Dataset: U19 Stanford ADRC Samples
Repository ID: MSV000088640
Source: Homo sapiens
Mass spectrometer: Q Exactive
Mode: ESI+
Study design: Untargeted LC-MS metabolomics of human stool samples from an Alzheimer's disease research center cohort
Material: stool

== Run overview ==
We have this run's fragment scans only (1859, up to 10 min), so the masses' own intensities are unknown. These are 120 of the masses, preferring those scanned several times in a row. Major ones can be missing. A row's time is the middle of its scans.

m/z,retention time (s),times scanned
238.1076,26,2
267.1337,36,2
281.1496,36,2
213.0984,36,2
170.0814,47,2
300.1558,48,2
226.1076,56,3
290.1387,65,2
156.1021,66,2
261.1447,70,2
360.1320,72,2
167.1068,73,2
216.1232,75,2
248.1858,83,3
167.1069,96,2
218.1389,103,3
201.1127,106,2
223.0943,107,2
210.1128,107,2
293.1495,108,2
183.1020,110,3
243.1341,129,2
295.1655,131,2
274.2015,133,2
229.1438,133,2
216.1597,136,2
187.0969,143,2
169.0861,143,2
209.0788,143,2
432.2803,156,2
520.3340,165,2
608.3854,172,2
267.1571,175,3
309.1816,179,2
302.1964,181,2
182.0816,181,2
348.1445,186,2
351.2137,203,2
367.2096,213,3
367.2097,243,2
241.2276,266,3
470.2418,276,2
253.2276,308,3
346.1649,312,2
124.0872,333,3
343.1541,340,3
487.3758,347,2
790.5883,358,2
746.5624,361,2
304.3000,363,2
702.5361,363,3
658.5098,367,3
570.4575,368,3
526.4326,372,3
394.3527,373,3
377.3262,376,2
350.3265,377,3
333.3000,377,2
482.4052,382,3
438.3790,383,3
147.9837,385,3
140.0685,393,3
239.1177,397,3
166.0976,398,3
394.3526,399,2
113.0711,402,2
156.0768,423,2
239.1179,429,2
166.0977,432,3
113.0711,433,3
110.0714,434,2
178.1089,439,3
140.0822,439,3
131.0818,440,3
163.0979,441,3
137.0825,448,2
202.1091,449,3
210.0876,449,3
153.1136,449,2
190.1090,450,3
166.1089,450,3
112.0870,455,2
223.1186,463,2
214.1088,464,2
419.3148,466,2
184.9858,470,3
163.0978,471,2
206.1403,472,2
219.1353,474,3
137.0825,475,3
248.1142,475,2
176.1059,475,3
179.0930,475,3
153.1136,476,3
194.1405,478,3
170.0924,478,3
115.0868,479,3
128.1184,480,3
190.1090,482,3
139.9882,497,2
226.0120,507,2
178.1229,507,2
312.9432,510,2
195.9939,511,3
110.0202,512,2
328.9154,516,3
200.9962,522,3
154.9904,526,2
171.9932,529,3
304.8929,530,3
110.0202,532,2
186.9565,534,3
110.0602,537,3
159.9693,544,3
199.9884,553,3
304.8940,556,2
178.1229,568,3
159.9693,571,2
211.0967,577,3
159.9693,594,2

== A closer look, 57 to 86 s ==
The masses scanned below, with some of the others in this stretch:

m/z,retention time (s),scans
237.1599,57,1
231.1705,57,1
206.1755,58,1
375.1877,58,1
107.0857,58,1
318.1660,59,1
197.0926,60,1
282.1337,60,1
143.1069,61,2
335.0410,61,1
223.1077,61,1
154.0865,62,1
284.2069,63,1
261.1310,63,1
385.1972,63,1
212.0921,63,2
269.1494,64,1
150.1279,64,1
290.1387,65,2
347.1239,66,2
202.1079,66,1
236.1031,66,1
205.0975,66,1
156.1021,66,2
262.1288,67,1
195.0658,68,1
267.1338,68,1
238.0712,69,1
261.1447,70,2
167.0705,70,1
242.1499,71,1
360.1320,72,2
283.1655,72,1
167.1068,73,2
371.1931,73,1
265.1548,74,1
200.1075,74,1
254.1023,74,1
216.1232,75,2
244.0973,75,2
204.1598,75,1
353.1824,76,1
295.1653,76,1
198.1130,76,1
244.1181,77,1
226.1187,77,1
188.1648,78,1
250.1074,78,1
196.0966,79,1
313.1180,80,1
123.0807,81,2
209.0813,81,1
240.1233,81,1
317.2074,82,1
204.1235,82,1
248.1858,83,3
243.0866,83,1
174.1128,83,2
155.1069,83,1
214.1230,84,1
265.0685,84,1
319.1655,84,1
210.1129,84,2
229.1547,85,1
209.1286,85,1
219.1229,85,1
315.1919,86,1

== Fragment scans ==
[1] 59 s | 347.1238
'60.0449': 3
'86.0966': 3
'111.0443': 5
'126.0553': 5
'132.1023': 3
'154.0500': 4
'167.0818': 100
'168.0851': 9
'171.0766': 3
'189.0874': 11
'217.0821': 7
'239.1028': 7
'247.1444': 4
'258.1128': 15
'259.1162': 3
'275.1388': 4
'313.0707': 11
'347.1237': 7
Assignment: Likely formula C17H18N2O6 ([M+H]+, ion C17H19N2O6+). Confidence 0.74.
Peak assignments:
- 111.0443 = C6H7O2+
- 126.0553 = C6H8NO2+
- 167.0818 = C8H11N2O2+
- 189.0874 = C7H13N2O4+
- 217.0821 = C8H13N2O5+
- 239.1028 = C11H15N2O4+
- 258.1128 = C15H16NO3+ loss of C2H3NO3
- 347.1237 = C17H19N2O6+ precursor

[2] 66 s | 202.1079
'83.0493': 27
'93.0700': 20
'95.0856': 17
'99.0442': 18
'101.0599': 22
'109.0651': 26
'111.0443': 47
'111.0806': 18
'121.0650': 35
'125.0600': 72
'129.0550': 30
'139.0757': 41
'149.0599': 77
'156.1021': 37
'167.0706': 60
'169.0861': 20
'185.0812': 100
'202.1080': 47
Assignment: The ion is C9H16NO4+. Confidence 1.00.
Peak assignments:
- 83.0493 = C5H7O+
- 93.0700 = C7H9+
- 95.0856 = C7H11+
- 99.0442 = C5H7O2+
- 101.0599 = C5H9O2+
- 109.0651 = C7H9O+ loss of C2H7NO3
- 111.0443 = C6H7O2+ loss of C3H9NO2
- 111.0806 = C7H11O+ loss of C2H5NO3
- 121.0650 = C8H9O+
- 125.0600 = C7H9O2+ loss of C2H7NO2
- 129.0550 = C6H9O3+ loss of C3H7NO
- 139.0757 = C8H11O2+ loss of CH5NO2
- 149.0599 = C9H9O2+ loss of 2 H2O + NH3
- 156.1021 = C8H14NO2+ loss of CH2O2
- 167.0706 = C9H11O3+ loss of H2O + NH3
- 185.0812 = C9H13O4+ loss of NH3
- 202.1080 = C9H16NO4+ precursor

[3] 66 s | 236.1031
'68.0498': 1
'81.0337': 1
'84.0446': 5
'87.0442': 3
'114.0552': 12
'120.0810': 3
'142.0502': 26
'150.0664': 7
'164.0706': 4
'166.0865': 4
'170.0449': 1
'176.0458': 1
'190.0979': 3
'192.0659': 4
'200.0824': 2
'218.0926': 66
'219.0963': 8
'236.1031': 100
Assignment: Likely formula C11H13N3O3 ([M+H]+, ion C11H14N3O3+). Confidence 0.75.
Structure candidates for C11H13N3O3 [M+H]+, most likely first:
- 4-[(2-oxo-1,3-dihydrobenzimidazol-5-yl)amino]butanoic acid, O=C(O)CCCNc1ccc2[nH]c(=O)[nH]c2c1: 0.17
- not listed: 0.83
Peak assignments:
- 84.0446 = C4H6NO+
- 87.0442 = C4H7O2+
- 114.0552 = C5H8NO2+
- 142.0502 = C6H8NO3+ loss of C5H6N2
- 150.0664 = C7H8N3O+ loss of C4H6O2
- 164.0706 = C9H10NO2+ loss of C2H4N2O
- 166.0865 = C9H12NO2+ loss of C2H2N2O
- 190.0979 = C10H12N3O+ loss of CH2O2
- 192.0659 = C10H10NO3+ loss of CH4N2
- 218.0926 = C11H12N3O2+ loss of H2O
- 236.1031 = C11H14N3O3+ precursor

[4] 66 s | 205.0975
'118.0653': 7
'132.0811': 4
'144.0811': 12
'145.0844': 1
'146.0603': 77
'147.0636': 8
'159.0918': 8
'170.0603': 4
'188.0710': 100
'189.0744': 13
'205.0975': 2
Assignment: Putatively Tryptophan (C11H12N2O2, [M+H]+): NC(Cc1c[nH]c2ccccc12)C(=O)O The isomer O=C(O)CNCc1c[nH]c2ccccc12 fits about as well.
Peak assignments:
- 118.0653 = C8H8N+ loss of C3H5NO2
- 132.0811 = C9H10N+ loss of C2H3NO2
- 144.0811 = C10H10N+ loss of CH3NO2
- 146.0603 = C9H8NO+ loss of C2H5NO
- 159.0918 = C10H11N2+ loss of CH2O2
- 170.0603 = C11H8NO+ loss of H2O + NH3
- 188.0710 = C11H10NO2+ loss of NH3
- 205.0975 = C11H13N2O2+ precursor

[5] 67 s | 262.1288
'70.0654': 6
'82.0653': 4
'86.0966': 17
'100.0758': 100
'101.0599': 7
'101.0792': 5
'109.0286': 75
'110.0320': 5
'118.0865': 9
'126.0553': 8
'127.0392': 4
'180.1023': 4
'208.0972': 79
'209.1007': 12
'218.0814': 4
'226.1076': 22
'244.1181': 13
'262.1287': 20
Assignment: Likely formula C11H19NO6 ([M+H]+, ion C11H20NO6+). Confidence 0.96.
Structure candidates for C11H19NO6 [M+H]+, most likely first:
- CC(O)(CC(=O)O)CC(=O)NCCCCC(=O)O (in silico): 0.14
- not listed: 0.86
Peak assignments:
- 70.0654 = C4H8N+
- 82.0653 = C5H8N+
- 86.0966 = C5H12N+
- 100.0758 = C5H10NO+
- 101.0599 = C5H9O2+
- 109.0286 = C6H5O2+
- 118.0865 = C5H12NO2+
- 126.0553 = C6H8NO2+
- 127.0392 = C6H7O3+
- 208.0972 = C11H14NO3+ loss of 3 H2O
- 226.1076 = C11H16NO4+ loss of 2 H2O
- 244.1181 = C11H18NO5+ loss of H2O
- 262.1287 = C11H20NO6+ precursor

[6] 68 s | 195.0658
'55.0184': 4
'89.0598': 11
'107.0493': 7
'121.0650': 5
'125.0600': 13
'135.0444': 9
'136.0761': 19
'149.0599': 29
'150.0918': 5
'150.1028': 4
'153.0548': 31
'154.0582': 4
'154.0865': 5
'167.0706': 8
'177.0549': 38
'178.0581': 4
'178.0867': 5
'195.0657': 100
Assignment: Likely formula C10H10O4 ([M+H]+, ion C10H11O4+). Confidence 0.97.
Peak assignments:
- 55.0184 = C3H3O+
- 107.0493 = C7H7O+ loss of C3H4O3
- 121.0650 = C8H9O+ loss of C2H2O3
- 125.0600 = C7H9O2+ loss of C3H2O2
- 135.0444 = C8H7O2+ loss of C2H4O2
- 149.0599 = C9H9O2+ loss of CH2O2
- 153.0548 = C8H9O3+ loss of C2H2O
- 167.0706 = C9H11O3+ loss of CO
- 177.0549 = C10H9O3+ loss of H2O
- 195.0657 = C10H11O4+ precursor

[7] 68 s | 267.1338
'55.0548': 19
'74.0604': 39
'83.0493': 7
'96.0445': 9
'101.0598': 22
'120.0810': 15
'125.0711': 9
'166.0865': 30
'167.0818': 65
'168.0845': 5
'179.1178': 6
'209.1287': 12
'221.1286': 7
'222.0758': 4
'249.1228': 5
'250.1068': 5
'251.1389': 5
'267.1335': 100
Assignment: The ion is C13H19N2O4+. Confidence 1.00. Likely class: Carboxylic acids and derivatives.
Peak assignments:
- 55.0548 = C4H7+
- 74.0604 = C3H8NO+
- 83.0493 = C5H7O+
- 96.0445 = C5H6NO+
- 101.0598 = C5H9O2+
- 120.0810 = C8H10N+
- 125.0711 = C6H9N2O+
- 166.0865 = C9H12NO2+
- 167.0818 = C8H11N2O2+
- 179.1178 = C10H15N2O+ loss of C3H4O3
- 209.1287 = C11H17N2O2+ loss of C2H2O2
- 221.1286 = C12H17N2O2+ loss of CH2O2
- 222.0758 = C11H12NO4+ loss of C2H7N
- 249.1228 = C13H17N2O3+ loss of H2O
- 267.1335 = C13H19N2O4+ precursor

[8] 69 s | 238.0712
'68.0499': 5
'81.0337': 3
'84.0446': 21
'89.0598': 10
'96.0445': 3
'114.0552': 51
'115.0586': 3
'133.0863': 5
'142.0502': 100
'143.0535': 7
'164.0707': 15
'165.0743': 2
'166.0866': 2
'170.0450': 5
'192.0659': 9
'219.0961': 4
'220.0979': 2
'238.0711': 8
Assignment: The ion is C11H12NO5+. Confidence 1.00. Likely class: Carboxylic acids and derivatives.
Peak assignments:
- 68.0499 = C4H6N+
- 84.0446 = C4H6NO+
- 114.0552 = C5H8NO2+
- 142.0502 = C6H8NO3+ loss of C5H4O2
- 164.0707 = C9H10NO2+ loss of C2H2O3
- 170.0450 = C7H8NO4+ loss of C4H4O
- 192.0659 = C10H10NO3+ loss of CH2O2
- 238.0711 = C11H12NO5+ precursor

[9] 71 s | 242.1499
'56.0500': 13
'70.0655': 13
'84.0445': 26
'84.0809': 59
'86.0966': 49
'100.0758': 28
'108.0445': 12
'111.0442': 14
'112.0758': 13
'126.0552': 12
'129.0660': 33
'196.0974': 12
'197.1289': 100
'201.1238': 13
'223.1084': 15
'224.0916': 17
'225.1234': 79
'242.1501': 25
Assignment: Likely formula C11H19N3O3 ([M+H]+, ion C11H20N3O3+). Confidence 0.72. Likely class: Carboxylic acids and derivatives.
Structure candidates for C11H19N3O3 [M+H]+, most likely first:
- CC(C)CC1NC(=O)C(CCC(N)=O)NC1=O: 0.38
- 3-(5-butan-2-yl-3,6-dioxopiperazin-2-yl)propanamide, CCC(C)C1NC(=O)C(CCC(N)=O)NC1=O (in silico): 0.06
- not listed: 0.56
Peak assignments:
- 56.0500 = C3H6N+
- 70.0655 = C4H8N+
- 84.0445 = C4H6NO+
- 84.0809 = C5H10N+
- 86.0966 = C5H12N+
- 100.0758 = C5H10NO+
- 108.0445 = C6H6NO+
- 111.0442 = C6H7O2+
- 112.0758 = C6H10NO+
- 126.0552 = C6H8NO2+
- 129.0660 = C5H9N2O2+
- 196.0974 = C10H14NO3+ loss of CH6N2
- 197.1289 = C10H17N2O2+ loss of CH3NO
- 201.1238 = C9H17N2O3+ loss of C2H3N
- 225.1234 = C11H17N2O3+ loss of NH3
- 242.1501 = C11H20N3O3+ precursor

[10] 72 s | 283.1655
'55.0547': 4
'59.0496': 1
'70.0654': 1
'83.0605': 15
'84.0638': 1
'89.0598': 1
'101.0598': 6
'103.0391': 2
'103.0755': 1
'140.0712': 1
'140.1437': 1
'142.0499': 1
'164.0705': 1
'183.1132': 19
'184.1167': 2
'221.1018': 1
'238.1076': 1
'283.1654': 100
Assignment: Ion formula probably C14H23N2O4+. Confidence 0.62.
Structure candidates for C14H23N2O4 [M]+, most likely first:
- Cc1n(CCCCC(=O)O)cc[n+]1CCCCC(=O)O (in silico): 0.16
- not listed: 0.84
Peak assignments:
- 55.0547 = C4H7+
- 59.0496 = C3H7O+
- 70.0654 = C4H8N+
- 83.0605 = C4H7N2+
- 101.0598 = C5H9O2+
- 103.0391 = C4H7O3+
- 103.0755 = C5H11O2+
- 140.0712 = C7H10NO2+
- 140.1437 = C9H18N+
- 183.1132 = C9H15N2O2+
- 238.1076 = C12H16NO4+ loss of C2H7N
- 283.1654 = C14H23N2O4+ precursor

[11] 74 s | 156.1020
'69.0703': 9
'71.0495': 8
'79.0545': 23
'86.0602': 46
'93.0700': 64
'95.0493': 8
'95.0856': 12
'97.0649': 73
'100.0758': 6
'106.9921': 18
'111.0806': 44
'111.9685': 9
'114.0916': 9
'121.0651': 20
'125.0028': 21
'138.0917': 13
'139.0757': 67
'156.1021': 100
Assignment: The ion is C8H14NO2+. Confidence 0.98.
Peak assignments:
- 69.0703 = C5H9+ loss of C3H5NO2
- 71.0495 = C4H7O+ loss of C4H7NO
- 79.0545 = C6H7+ loss of C2H7NO2
- 86.0602 = C4H8NO+ loss of C4H6O
- 93.0700 = C7H9+ loss of CH5NO2
- 95.0493 = C6H7O+ loss of C2H7NO
- 95.0856 = C7H11+ loss of CH3NO2
- 97.0649 = C6H9O+ loss of C2H5NO
- 100.0758 = C5H10NO+ loss of C3H4O
- 111.0806 = C7H11O+ loss of CH3NO
- 114.0916 = C6H12NO+ loss of C2H2O
- 121.0651 = C8H9O+ loss of H2O + NH3
- 138.0917 = C8H12NO+ loss of H2O
- 139.0757 = C8H11O2+ loss of NH3
- 156.1021 = C8H14NO2+ precursor

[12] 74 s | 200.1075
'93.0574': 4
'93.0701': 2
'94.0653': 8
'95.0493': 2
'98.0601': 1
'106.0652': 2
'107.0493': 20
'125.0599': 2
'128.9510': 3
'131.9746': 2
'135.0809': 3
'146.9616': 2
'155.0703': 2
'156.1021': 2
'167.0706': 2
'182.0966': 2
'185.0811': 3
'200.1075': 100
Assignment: Likely formula C13H13NO ([M+H]+, ion C13H14NO+). Confidence 0.96.
Peak assignments:
- 93.0574 = C6H7N+•
- 93.0701 = C7H9+
- 94.0653 = C6H8N+
- 95.0493 = C6H7O+
- 98.0601 = C5H8NO+
- 106.0652 = C7H8N+ loss of C6H6O
- 107.0493 = C7H7O+ loss of C6H7N
- 135.0809 = C9H11O+ loss of C4H3N
- 182.0966 = C13H12N+ loss of H2O
- 200.1075 = C13H14NO+ precursor

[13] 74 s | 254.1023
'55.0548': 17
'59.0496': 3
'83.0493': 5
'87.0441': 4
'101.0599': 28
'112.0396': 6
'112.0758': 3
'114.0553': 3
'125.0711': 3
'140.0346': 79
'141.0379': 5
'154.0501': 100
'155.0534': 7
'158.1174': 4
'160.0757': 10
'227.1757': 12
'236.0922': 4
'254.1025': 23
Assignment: The ion is C12H16NO5+. Confidence 0.99.
Peak assignments:
- 55.0548 = C4H7+
- 83.0493 = C5H7O+
- 87.0441 = C4H7O2+
- 101.0599 = C5H9O2+
- 112.0396 = C5H6NO2+
- 140.0346 = C6H6NO3+
- 154.0501 = C7H8NO3+
- 160.0757 = C10H10NO+ loss of C2H6O4
- 254.1025 = C12H16NO5+ precursor

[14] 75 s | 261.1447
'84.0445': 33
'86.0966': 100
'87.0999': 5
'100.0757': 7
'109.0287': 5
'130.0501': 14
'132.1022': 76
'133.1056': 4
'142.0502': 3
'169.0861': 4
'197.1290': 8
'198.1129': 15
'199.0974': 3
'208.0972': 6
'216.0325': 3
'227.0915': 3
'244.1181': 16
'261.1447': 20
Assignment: Level 2: gamma-Glutamylleucine | C11H20N2O5 | [M+H]+ | CC(C)CC(NC(=O)CCC(N)C(=O)O)C(=O)O Regioisomers cannot be ruled out by MS2.
Peak assignments:
- 84.0445 = C4H6NO+
- 86.0966 = C5H12N+
- 130.0501 = C5H8NO3+
- 132.1022 = C6H14NO2+
- 142.0502 = C6H8NO3+
- 169.0861 = C9H13O3+ loss of C2H8N2O2
- 198.1129 = C10H16NO3+ loss of CH5NO2
- 244.1181 = C11H18NO5+ loss of NH3
- 261.1447 = C11H21N2O5+ precursor

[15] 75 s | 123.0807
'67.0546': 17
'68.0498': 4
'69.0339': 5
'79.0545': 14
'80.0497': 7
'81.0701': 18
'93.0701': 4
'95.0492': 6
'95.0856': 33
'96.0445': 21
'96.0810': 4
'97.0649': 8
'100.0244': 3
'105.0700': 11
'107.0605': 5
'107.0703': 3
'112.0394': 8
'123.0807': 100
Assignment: The ion is C8H11O+. Confidence 0.99.
Peak assignments:
- 67.0546 = C5H7+ loss of C3H4O
- 69.0339 = C4H5O+ loss of C4H6
- 79.0545 = C6H7+ loss of C2H4O
- 81.0701 = C6H9+ loss of C2H2O
- 93.0701 = C7H9+ loss of CH2O
- 95.0492 = C6H7O+ loss of C2H4
- 95.0856 = C7H11+ loss of CO
- 97.0649 = C6H9O+ loss of C2H2
- 105.0700 = C8H9+ loss of H2O
- 123.0807 = C8H11O+ precursor

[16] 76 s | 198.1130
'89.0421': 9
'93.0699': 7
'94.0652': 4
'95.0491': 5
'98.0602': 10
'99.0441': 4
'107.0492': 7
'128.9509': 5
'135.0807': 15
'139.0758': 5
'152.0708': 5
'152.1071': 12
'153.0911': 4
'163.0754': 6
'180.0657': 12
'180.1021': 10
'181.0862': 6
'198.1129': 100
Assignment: The ion is C10H16NO3+. Confidence 0.92.
Peak assignments:
- 93.0699 = C7H9+
- 94.0652 = C6H8N+
- 95.0491 = C6H7O+
- 98.0602 = C5H8NO+
- 99.0441 = C5H7O2+ loss of C5H9NO
- 107.0492 = C7H7O+ loss of C3H9NO2
- 135.0807 = C9H11O+ loss of CH5NO2
- 139.0758 = C8H11O2+ loss of C2H5NO
- 152.0708 = C8H10NO2+ loss of C2H6O
- 152.1071 = C9H14NO+ loss of CH2O2
- 153.0911 = C9H13O2+ loss of CH3NO
- 163.0754 = C10H11O2+ loss of H2O + NH3
- 180.1021 = C10H14NO2+ loss of H2O
- 181.0862 = C10H13O3+ loss of NH3
- 198.1129 = C10H16NO3+ precursor

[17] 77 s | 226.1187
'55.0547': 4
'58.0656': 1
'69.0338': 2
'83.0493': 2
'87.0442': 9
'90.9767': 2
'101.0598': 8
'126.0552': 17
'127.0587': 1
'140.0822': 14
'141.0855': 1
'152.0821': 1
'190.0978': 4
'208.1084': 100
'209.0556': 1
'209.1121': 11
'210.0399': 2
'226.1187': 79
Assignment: Likely formula C10H15N3O3 ([M+H]+, ion C10H16N3O3+). Confidence 0.98.
Structure candidates for C10H15N3O3 [M+H]+, most likely first:
- O=C(O)CCCn1nc2n(c1=O)CCCC2: 0.07
- 4-[(4-methoxy-6-methylpyrimidin-2-yl)amino]butanoic acid, COc1cc(C)nc(NCCCC(=O)O)n1: 0.07
- not listed: 0.86
Peak assignments:
- 55.0547 = C4H7+
- 87.0442 = C4H7O2+
- 101.0598 = C5H9O2+
- 126.0552 = C6H8NO2+
- 140.0822 = C6H10N3O+ loss of C4H6O2
- 208.1084 = C10H14N3O2+ loss of H2O
- 226.1187 = C10H16N3O3+ precursor

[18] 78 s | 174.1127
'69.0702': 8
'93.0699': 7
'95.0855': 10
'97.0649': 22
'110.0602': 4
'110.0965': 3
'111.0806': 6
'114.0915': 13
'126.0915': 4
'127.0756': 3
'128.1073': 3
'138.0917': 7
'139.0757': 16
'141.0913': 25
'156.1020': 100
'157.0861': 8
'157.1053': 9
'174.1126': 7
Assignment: The ion is C8H16NO3+. Confidence 0.94.
Peak assignments:
- 69.0702 = C5H9+
- 93.0699 = C7H9+
- 95.0855 = C7H11+ loss of CH5NO3
- 97.0649 = C6H9O+ loss of C2H7NO2
- 111.0806 = C7H11O+ loss of CH5NO2
- 114.0915 = C6H12NO+ loss of C2H4O2
- 138.0917 = C8H12NO+ loss of 2 H2O
- 139.0757 = C8H11O2+ loss of H2O + NH3
- 156.1020 = C8H14NO2+ loss of H2O
- 157.0861 = C8H13O3+ loss of NH3
- 174.1126 = C8H16NO3+ precursor

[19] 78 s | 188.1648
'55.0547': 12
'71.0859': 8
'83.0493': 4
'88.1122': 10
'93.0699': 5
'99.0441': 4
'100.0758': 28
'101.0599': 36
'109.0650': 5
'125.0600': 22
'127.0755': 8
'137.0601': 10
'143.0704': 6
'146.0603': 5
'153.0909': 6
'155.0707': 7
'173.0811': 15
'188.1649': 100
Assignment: Likely formula C10H21NO2 ([M+H]+, ion C10H22NO2+). Confidence 0.97.
Peak assignments:
- 55.0547 = C4H7+
- 71.0859 = C5H11+
- 83.0493 = C5H7O+
- 88.1122 = C5H14N+
- 93.0699 = C7H9+
- 99.0441 = C5H7O2+
- 100.0758 = C5H10NO+ loss of C5H12O
- 101.0599 = C5H9O2+ loss of C5H13N
- 188.1649 = C10H22NO2+ precursor

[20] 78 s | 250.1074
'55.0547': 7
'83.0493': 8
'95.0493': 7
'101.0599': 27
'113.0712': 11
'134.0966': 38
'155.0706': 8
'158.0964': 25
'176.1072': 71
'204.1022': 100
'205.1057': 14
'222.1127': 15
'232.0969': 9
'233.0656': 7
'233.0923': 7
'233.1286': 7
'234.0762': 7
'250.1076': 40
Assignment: The ion is C13H16NO4+. Confidence 1.00.
Peak assignments:
- 55.0547 = C4H7+
- 83.0493 = C5H7O+
- 95.0493 = C6H7O+
- 101.0599 = C5H9O2+
- 134.0966 = C9H12N+
- 155.0706 = C8H11O3+ loss of C5H5NO
- 158.0964 = C11H12N+ loss of C2H4O4
- 176.1072 = C11H14NO+ loss of C2H2O3
- 204.1022 = C12H14NO2+ loss of CH2O2
- 222.1127 = C12H16NO3+ loss of CO
- 232.0969 = C13H14NO3+ loss of H2O
- 234.0762 = C12H12NO4+ loss of CH4
- 250.1076 = C13H16NO4+ precursor

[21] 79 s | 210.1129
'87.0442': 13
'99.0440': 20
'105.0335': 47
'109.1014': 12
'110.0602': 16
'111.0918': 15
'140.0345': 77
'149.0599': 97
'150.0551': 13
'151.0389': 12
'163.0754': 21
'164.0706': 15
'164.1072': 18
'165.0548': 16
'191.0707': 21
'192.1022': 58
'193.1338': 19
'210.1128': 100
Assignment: Likely formula C11H15NO3 ([M+H]+, ion C11H16NO3+). Confidence 0.74.
Structure candidates for C11H15NO3 [M+H]+, most likely first:
- N,N-bis(2-hydroxyethyl)benzamide, O=C(c1ccccc1)N(CCO)CCO: 0.17
- not listed: 0.83
Peak assignments:
- 87.0442 = C4H7O2+
- 99.0440 = C5H7O2+
- 105.0335 = C7H5O+
- 109.1014 = C8H13+
- 110.0602 = C6H8NO+
- 140.0345 = C6H6NO3+ loss of C5H10
- 149.0599 = C9H9O2+ loss of C2H7NO
- 150.0551 = C8H8NO2+ loss of C3H8O
- 151.0389 = C8H7O3+ loss of C3H9N
- 163.0754 = C10H11O2+ loss of CH5NO
- 164.0706 = C9H10NO2+ loss of C2H6O
- 164.1072 = C10H14NO+ loss of CH2O2
- 165.0548 = C9H9O3+ loss of C2H7N
- 192.1022 = C11H14NO2+ loss of H2O
- 210.1128 = C11H16NO3+ precursor

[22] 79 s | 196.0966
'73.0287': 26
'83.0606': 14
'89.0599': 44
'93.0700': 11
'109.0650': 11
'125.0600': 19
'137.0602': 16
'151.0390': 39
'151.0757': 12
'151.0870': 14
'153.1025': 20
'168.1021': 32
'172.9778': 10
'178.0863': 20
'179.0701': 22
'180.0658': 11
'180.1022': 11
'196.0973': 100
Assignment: The ion is C10H14NO3+. May be an in-source fragment. Confidence 0.99.
Peak assignments:
- 73.0287 = C3H5O2+
- 89.0599 = C4H9O2+
- 93.0700 = C7H9+
- 109.0650 = C7H9O+ loss of C3H5NO2
- 125.0600 = C7H9O2+ loss of C3H5NO
- 137.0602 = C8H9O2+ loss of C2H5NO
- 151.0390 = C8H7O3+ loss of C2H7N
- 151.0757 = C9H11O2+ loss of CH3NO
- 168.1021 = C9H14NO2+ loss of CO
- 178.0863 = C10H12NO2+ loss of H2O
- 179.0701 = C10H11O3+ loss of NH3
- 180.0658 = C9H10NO3+ loss of CH4
- 196.0973 = C10H14NO3+ precursor

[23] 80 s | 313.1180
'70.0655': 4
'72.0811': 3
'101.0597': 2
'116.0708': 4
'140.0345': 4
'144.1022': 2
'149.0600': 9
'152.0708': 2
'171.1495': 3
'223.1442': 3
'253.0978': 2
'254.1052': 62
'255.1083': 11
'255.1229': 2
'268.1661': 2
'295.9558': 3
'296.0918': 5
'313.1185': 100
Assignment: Candidate ion formulas, none certain: C17H17N2O4+ 0.90. If right, neutral C17H16N2O4, [M+H]+. Assuming C17H17N2O4+: assigned product ions: 296.0918 C17H14NO4+, 149.0600 C9H9O2+, 140.0345 C6H6NO3+, 116.0708 C5H10NO2+, 72.0811 C4H10N+, 70.0655 C4H8N+. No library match.

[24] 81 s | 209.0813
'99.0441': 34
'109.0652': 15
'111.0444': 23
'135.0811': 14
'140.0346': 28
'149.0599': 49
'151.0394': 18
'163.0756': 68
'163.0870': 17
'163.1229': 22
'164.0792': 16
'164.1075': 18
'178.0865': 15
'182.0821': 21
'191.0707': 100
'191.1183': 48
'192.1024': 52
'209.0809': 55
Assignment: The ion is C11H13O4+. Confidence 0.98.
Peak assignments:
- 99.0441 = C5H7O2+
- 109.0652 = C7H9O+
- 111.0444 = C6H7O2+ loss of C5H6O2
- 135.0811 = C9H11O+ loss of C2H2O3
- 149.0599 = C9H9O2+ loss of C2H4O2
- 151.0394 = C8H7O3+ loss of C3H6O
- 163.0756 = C10H11O2+ loss of CH2O2
- 191.0707 = C11H11O3+ loss of H2O
- 209.0809 = C11H13O4+ precursor

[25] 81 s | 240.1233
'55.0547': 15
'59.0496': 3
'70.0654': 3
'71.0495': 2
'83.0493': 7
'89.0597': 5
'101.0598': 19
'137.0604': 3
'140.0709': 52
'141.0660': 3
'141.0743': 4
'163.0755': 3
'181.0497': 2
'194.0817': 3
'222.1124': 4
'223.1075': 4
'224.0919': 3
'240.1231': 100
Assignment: Likely formula C12H17NO4 ([M+H]+, ion C12H18NO4+). Confidence 0.80.
Peak assignments:
- 55.0547 = C4H7+
- 59.0496 = C3H7O+
- 70.0654 = C4H8N+
- 71.0495 = C4H7O+
- 83.0493 = C5H7O+
- 89.0597 = C4H9O2+
- 101.0598 = C5H9O2+
- 137.0604 = C8H9O2+
- 140.0709 = C7H10NO2+
- 163.0755 = C10H11O2+ loss of C2H7NO2
- 181.0497 = C9H9O4+ loss of C3H9N
- 194.0817 = C10H12NO3+ loss of C2H6O
- 222.1124 = C12H16NO3+ loss of H2O
- 224.0919 = C11H14NO4+ loss of CH4
- 240.1231 = C12H18NO4+ precursor

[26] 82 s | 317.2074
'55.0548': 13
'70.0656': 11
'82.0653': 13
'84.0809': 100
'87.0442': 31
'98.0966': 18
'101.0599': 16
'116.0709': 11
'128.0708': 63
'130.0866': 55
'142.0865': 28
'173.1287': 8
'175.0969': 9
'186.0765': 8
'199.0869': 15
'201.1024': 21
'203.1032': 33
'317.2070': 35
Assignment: Likely formula C15H28N2O5 ([M+H]+, ion C15H29N2O5+). Confidence 0.85.
Peak assignments:
- 55.0548 = C4H7+
- 70.0656 = C4H8N+
- 82.0653 = C5H8N+
- 84.0809 = C5H10N+
- 87.0442 = C4H7O2+
- 98.0966 = C6H12N+
- 101.0599 = C5H9O2+
- 116.0709 = C5H10NO2+
- 128.0708 = C6H10NO2+
- 130.0866 = C6H12NO2+
- 142.0865 = C7H12NO2+
- 173.1287 = C8H17N2O2+
- 175.0969 = C8H15O4+
- 186.0765 = C8H12NO4+
- 201.1024 = C12H13N2O+
- 203.1032 = C8H15N2O4+
- 317.2070 = C15H29N2O5+ precursor

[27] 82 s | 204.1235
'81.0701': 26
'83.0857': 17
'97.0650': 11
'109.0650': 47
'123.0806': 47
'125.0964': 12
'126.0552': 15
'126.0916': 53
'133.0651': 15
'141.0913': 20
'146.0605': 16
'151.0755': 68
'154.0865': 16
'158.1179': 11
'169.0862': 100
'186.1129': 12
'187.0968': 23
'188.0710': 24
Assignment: The ion is C9H18NO4+. Confidence 0.93.
Peak assignments:
- 81.0701 = C6H9+
- 83.0857 = C6H11+
- 97.0650 = C6H9O+
- 109.0650 = C7H9O+
- 123.0806 = C8H11O+
- 125.0964 = C8H13O+ loss of CH5NO3
- 126.0552 = C6H8NO2+
- 126.0916 = C7H12NO+ loss of C2H6O3
- 133.0651 = C9H9O+
- 141.0913 = C8H13O2+ loss of CH5NO2
- 151.0755 = C9H11O2+ loss of 2 H2O + NH3
- 154.0865 = C8H12NO2+
- 158.1179 = C8H16NO2+ loss of CH2O2
- 169.0862 = C9H13O3+ loss of H2O + NH3
- 186.1129 = C9H16NO3+ loss of H2O
- 187.0968 = C9H15O4+ loss of NH3

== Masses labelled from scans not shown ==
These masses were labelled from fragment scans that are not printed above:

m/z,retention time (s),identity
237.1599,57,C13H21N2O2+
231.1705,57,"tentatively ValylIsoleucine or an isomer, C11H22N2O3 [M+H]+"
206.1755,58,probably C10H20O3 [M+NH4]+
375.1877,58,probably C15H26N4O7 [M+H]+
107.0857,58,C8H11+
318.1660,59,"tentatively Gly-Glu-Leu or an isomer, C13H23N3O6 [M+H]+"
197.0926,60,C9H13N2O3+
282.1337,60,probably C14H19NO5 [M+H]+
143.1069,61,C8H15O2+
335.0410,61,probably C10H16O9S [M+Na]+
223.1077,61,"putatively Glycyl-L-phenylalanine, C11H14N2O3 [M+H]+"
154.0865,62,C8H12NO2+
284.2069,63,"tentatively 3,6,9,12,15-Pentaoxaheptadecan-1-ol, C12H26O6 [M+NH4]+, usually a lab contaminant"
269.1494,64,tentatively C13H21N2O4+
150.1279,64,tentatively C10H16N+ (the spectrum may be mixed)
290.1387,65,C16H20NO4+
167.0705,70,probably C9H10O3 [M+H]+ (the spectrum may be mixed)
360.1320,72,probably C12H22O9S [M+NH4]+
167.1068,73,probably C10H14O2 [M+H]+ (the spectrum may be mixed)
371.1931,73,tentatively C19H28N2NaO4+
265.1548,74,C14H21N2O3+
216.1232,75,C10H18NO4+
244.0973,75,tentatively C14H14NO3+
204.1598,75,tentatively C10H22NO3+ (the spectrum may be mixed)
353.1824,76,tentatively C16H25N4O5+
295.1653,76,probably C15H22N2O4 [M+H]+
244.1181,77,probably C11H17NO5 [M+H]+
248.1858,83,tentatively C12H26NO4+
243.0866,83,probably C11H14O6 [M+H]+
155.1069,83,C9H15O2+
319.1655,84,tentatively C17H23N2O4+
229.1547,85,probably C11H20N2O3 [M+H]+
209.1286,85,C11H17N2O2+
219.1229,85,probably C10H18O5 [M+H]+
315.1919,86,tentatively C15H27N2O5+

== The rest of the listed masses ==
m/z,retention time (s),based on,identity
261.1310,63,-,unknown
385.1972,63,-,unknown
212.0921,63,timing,probably [M+NH4]+ of the molecule that gives 195.0658 (C10H10O4)
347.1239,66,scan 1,probably C17H18N2O6 [M+H]+
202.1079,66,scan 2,C9H16NO4+
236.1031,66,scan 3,probably C11H13N3O3 [M+H]+
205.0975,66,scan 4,"putatively Tryptophan or an isomer, C11H12N2O2 [M+H]+"
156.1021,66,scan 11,C8H14NO2+
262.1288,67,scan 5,probably C11H19NO6 [M+H]+
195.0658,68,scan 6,probably C10H10O4 [M+H]+
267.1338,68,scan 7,C13H19N2O4+
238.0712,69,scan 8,C11H12NO5+
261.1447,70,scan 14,"putatively gamma-Glutamylleucine or an isomer, C11H20N2O5 [M+H]+"
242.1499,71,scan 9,probably C11H19N3O3 [M+H]+
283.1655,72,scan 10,tentatively C14H23N2O4+
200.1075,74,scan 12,probably C13H13NO [M+H]+
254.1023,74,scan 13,C12H16NO5+
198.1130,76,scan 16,C10H16NO3+
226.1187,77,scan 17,probably C10H15N3O3 [M+H]+
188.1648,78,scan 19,probably C10H21NO2 [M+H]+
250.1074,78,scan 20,C13H16NO4+
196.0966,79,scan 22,C10H14NO3+
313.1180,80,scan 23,unknown
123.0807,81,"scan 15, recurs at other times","C8H11O+ (perhaps background, or a peak's tail)"
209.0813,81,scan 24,C11H13O4+
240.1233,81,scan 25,probably C12H17NO4 [M+H]+
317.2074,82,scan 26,probably C15H28N2O5 [M+H]+
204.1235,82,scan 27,C9H18NO4+
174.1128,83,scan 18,C8H16NO3+
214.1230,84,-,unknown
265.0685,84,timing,probably [M+Na]+ of the molecule that gives 243.0866 (C11H14O6)
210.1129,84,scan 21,probably C11H15NO3 [M+H]+

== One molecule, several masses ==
- At 68 s, 2 masses probably come from one molecule, C10H10O4: 195.0658 [M+H]+ and 212.0921 [M+NH4]+.
- At 83 s, 2 masses probably come from one molecule, C11H14O6: 243.0866 [M+H]+ and 265.0685 [M+Na]+.